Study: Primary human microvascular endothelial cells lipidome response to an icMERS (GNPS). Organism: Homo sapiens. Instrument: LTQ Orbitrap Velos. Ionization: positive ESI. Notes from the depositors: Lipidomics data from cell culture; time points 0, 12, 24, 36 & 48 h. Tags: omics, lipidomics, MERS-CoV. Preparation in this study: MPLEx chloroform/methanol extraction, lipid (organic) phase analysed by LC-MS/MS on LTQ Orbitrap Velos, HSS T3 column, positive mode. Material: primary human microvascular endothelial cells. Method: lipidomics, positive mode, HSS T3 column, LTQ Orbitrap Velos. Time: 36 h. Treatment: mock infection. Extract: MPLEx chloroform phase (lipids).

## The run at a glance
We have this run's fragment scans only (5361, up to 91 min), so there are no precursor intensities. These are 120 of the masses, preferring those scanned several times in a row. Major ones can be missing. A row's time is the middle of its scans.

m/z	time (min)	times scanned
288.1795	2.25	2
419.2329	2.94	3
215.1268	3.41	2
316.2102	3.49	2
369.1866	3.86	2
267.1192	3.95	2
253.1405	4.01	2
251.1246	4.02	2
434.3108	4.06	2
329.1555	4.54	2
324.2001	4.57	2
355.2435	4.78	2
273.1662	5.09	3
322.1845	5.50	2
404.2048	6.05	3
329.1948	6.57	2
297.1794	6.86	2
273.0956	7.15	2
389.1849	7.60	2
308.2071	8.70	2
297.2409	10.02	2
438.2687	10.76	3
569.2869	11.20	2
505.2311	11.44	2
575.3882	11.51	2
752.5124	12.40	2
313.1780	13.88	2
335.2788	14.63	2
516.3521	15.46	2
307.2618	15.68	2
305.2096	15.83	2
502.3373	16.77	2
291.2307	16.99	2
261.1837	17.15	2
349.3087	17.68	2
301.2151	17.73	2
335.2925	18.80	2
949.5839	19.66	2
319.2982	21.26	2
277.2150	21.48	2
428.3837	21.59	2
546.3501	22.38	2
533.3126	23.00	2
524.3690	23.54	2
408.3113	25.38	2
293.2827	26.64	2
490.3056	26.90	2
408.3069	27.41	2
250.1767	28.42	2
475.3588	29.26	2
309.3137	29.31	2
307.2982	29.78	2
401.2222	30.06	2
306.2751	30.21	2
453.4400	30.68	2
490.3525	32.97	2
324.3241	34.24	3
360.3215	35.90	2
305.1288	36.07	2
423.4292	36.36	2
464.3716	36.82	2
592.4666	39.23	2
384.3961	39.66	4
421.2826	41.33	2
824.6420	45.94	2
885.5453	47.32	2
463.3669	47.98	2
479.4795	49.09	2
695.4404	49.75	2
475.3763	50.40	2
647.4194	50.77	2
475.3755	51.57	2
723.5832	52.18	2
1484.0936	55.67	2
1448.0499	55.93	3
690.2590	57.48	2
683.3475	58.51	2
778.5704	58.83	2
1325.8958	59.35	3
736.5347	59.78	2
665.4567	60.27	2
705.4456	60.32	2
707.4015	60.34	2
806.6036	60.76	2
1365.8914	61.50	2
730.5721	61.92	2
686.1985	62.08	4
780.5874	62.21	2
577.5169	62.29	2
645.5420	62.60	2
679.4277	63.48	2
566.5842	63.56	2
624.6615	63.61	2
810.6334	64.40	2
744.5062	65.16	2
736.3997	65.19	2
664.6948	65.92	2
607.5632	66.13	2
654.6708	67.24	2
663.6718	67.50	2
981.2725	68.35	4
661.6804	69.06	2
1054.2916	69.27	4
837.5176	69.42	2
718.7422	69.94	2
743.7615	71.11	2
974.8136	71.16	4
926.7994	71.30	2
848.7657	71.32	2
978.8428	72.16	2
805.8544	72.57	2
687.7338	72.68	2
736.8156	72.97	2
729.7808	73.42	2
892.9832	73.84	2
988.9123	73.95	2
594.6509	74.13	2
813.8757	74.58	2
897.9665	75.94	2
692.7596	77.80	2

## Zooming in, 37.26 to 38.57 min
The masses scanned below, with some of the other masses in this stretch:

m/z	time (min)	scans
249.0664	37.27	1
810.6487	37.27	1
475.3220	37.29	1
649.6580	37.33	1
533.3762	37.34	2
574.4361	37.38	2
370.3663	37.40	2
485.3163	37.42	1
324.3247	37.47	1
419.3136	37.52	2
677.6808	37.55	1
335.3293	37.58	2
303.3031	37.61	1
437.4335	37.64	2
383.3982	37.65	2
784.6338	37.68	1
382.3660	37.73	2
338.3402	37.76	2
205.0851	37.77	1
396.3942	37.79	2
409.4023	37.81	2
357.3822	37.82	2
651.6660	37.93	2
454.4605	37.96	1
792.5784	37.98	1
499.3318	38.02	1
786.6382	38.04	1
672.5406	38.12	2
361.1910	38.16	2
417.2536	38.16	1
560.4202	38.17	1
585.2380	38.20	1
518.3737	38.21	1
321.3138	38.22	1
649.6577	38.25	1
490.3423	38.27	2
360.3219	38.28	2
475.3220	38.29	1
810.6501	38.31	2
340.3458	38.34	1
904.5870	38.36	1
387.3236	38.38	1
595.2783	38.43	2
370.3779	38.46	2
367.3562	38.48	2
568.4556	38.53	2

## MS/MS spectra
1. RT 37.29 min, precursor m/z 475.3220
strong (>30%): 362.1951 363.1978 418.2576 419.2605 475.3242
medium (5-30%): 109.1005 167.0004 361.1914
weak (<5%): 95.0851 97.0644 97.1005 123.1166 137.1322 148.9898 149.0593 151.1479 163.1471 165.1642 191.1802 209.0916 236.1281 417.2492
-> Neutral losses: C4H8 to 419.2605. Fragments with one fitting formula: 109.1005 C8H13+.

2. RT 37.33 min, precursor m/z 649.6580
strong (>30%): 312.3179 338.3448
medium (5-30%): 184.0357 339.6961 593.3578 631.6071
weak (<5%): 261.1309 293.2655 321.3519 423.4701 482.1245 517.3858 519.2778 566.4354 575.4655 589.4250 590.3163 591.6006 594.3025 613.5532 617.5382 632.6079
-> Tentative composition C42H85N2O2+. A better scan would help confirm this.

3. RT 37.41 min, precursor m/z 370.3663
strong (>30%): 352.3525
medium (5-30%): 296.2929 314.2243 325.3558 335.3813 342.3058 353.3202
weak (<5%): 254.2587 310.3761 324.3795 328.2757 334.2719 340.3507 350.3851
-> Tentative composition C23H48NO2+.

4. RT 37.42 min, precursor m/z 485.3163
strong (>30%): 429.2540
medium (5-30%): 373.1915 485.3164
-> Tentative composition C30H46O3P+. Likely class: Benzene and substituted derivatives.
Peak assignments: 485.3164 C30H46O3P+ precursor; 429.2540 C26H38O3P+ loss of C4H8; 373.1915 C22H30O3P+ loss of C8H16

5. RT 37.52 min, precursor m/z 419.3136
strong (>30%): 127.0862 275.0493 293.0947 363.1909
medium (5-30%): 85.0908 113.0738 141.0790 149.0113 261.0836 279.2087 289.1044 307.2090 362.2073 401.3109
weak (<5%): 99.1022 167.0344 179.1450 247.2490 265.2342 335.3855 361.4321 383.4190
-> Tentative composition C26H43O4+. A better scan would help confirm this. Much of the strong signal is not assigned to this ion.

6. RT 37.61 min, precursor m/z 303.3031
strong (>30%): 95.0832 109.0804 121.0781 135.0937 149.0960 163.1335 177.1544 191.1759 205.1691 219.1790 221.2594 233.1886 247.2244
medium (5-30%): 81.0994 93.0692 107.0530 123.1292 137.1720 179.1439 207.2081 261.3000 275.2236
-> Tentative composition C22H39+. Another ion of the same compound would help confirm this. Much of the strong signal is not assigned to this ion.

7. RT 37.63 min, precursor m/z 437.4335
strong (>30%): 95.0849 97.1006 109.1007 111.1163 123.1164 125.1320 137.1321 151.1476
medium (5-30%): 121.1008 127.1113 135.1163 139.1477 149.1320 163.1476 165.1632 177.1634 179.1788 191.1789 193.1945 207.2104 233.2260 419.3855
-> Ion C29H57O2+, likely [M+H]+ of C29H56O2; structure open.
Peak assignments: 233.2260 C17H29+; 207.2104 C15H27+; 193.1945 C14H25+; 191.1789 C14H23+; 179.1788 C13H23+; 177.1634 C13H21+; 165.1632 C12H21+; 163.1476 C12H19+; 151.1476 C11H19+; 149.1320 C11H17+; 139.1477 C10H19+; 137.1321 C10H17+; 135.1163 C10H15+; 127.1113 C8H15O+; 125.1320 C9H17+; 123.1164 C9H15+; 121.1008 C9H13+; 111.1163 C8H15+; 109.1007 C8H13+; 97.1006 C7H13+; 95.0849 C7H11+

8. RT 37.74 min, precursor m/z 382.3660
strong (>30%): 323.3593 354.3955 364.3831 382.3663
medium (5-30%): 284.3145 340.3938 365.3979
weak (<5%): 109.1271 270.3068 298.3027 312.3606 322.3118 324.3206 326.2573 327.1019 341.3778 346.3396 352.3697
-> Tentative composition C24H48NO2+. Much of the strong signal is not assigned to this ion.

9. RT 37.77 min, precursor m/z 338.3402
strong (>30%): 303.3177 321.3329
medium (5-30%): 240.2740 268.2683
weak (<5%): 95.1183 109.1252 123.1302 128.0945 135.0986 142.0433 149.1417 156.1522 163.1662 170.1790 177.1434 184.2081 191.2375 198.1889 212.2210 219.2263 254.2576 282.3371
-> Tentative composition C22H44NO+. A better scan would help confirm this. Much of the strong signal is not assigned to this ion.

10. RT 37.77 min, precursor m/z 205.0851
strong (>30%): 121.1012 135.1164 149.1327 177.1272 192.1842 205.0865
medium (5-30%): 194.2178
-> Ion formula C12H13O3+; adduct and structure open. A better scan would help confirm this.

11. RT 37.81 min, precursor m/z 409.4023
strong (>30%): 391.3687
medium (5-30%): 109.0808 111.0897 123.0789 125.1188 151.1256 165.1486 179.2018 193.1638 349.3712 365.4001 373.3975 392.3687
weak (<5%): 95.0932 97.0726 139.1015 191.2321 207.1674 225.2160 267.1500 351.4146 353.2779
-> Ion formula C27H53O2+; adduct and structure open. A better scan would help confirm this. Much of the strong signal is not assigned to this ion.

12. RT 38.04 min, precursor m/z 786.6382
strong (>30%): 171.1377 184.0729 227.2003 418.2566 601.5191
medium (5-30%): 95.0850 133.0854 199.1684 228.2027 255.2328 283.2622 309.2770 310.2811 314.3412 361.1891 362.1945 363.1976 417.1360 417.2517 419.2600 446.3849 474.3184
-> Fragments with one fitting formula: 171.1377 C10H19O2+, 133.0854 C6H13O3+, 95.0850 C7H11+.

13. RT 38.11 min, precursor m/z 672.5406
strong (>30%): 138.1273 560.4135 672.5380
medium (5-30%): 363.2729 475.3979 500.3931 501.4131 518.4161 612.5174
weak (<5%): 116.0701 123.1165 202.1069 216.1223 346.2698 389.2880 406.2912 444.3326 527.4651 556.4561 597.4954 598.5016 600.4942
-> Candidate ion formulas, none certain: C38H74NO8+ 0.20. Fragments with one fitting formula: 138.1273 C9H16N+, 123.1165 C9H15+, 116.0701 C5H10NO2+.

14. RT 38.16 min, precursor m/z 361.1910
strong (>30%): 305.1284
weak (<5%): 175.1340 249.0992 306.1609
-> Tentative composition C21H30O3P+. Likely class: Benzene and substituted derivatives. A better scan would help confirm this.
Peak assignments: 305.1284 C17H22O3P+ loss of C4H8
Ranked candidates for C21H29O3P [M+H]+: CC(C)(C)c1ccc(OP(C)(=O)Oc2ccc(C(C)(C)C)cc2)cc1 (0.12); none of these (0.88)

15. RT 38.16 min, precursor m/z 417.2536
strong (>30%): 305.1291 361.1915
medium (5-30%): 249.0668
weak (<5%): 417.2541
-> Ion C25H38O3P+, likely [M+H]+ of C25H37O3P; structure open. Likely class: Benzene and substituted derivatives.
Peak assignments: 417.2541 C25H38O3P+ precursor; 361.1915 C21H30O3P+ loss of C4H8; 305.1291 C17H22O3P+ loss of C8H16; 249.0668 C13H14O3P+ loss of C12H24
Ranked candidates for C25H37O3P [M+H]+: CC(C)(C)c1ccc(OP(C)(=O)Oc2ccc(C(C)(C)C)cc2C(C)(C)C)cc1 (in silico) (0.08); Cc1ccc(OP(O)Oc2ccc(C(C)(C)C)cc2C(C)(C)C)c(C(C)(C)C)c1 (0.05); Cc1cc(C(C)(C)C)ccc1OP(O)Oc1ccc(C(C)(C)C)cc1C(C)(C)C (0.04); none of these (0.83)

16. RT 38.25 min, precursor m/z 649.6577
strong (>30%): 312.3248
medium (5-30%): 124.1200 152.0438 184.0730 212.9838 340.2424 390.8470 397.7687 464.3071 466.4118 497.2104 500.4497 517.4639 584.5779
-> Tentative composition C42H85N2O2+. Likely class: Fatty Acyls.
Peak assignments: 312.3248 C20H42NO+

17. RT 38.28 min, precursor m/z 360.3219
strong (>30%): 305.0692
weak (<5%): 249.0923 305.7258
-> Ion formula C22H43NNaO+; adduct and structure open. Another ion of the same compound would help confirm this. Much of the strong signal is not assigned to this ion.

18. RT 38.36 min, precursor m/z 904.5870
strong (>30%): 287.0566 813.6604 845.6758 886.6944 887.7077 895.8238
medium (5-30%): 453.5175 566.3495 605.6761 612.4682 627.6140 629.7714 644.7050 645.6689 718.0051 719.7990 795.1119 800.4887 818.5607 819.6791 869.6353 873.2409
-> Tentative composition C47H87NO13P+. Much of the strong signal is not assigned to this ion.

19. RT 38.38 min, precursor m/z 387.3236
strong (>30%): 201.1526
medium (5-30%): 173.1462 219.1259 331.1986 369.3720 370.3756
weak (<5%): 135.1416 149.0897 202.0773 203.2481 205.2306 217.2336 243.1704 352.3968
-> Tentative composition C24H44NaO2+. Another ion of the same compound would help confirm this.

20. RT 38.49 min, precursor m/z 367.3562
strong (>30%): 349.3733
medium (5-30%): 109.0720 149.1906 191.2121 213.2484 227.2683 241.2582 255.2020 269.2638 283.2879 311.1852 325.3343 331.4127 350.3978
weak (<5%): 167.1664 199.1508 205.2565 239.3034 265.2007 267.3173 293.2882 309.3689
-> Tentative composition C24H47O2+. A better scan would help confirm this. Much of the strong signal is not assigned to this ion.

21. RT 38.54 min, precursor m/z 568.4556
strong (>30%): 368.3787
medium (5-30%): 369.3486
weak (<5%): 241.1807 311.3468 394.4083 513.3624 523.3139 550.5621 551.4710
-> Tentative composition C33H62NO6+. A better scan would help confirm this. Much of the strong signal is not assigned to this ion.

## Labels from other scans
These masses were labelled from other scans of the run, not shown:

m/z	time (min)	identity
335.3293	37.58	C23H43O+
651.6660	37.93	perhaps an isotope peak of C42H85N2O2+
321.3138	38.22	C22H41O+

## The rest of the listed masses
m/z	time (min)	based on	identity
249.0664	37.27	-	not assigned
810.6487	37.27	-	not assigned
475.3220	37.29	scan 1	not assigned
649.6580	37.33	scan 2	tentatively C42H85N2O2+
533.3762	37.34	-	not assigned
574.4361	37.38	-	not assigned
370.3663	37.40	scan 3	tentatively C23H48NO2+
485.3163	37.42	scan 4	tentatively C30H46O3P+
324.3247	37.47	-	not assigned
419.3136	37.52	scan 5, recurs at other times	tentatively C26H43O4+ (the spectrum may be mixed) (perhaps background, or a peak's tail)
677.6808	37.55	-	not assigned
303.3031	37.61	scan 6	tentatively C22H39+ (the spectrum may be mixed)
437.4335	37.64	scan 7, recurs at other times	probably C29H56O2 [M+H]+ (perhaps background, or a peak's tail)
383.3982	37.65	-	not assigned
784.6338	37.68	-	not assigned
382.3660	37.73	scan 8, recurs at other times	tentatively C24H48NO2+ (the spectrum may be mixed) (perhaps background, or a peak's tail)
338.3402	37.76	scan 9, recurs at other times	tentatively C22H44NO+ (the spectrum may be mixed) (perhaps background, or a peak's tail)
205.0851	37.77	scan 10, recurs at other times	probably C12H13O3+ (perhaps background, or a peak's tail)
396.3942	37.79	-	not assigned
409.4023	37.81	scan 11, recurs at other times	probably C27H53O2+ (the spectrum may be mixed) (perhaps background, or a peak's tail)
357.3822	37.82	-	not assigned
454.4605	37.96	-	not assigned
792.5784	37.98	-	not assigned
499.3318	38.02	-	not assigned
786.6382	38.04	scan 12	not assigned
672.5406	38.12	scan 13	not assigned
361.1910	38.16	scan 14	tentatively C21H30O3P+
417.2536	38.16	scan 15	probably C25H37O3P [M+H]+
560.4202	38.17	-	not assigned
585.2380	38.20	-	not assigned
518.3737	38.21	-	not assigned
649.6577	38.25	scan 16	tentatively C42H85N2O2+
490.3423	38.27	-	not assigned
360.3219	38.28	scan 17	probably C22H43NNaO+ (the spectrum may be mixed)
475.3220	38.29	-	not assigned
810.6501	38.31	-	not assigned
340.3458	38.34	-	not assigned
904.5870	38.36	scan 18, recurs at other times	tentatively C47H87NO13P+ (the spectrum may be mixed) (perhaps background, or a peak's tail)
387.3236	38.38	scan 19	tentatively C24H44NaO2+
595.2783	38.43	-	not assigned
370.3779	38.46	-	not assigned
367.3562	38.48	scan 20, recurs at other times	tentatively C24H47O2+ (the spectrum may be mixed) (perhaps background, or a peak's tail)
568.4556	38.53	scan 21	tentatively C33H62NO6+ (the spectrum may be mixed)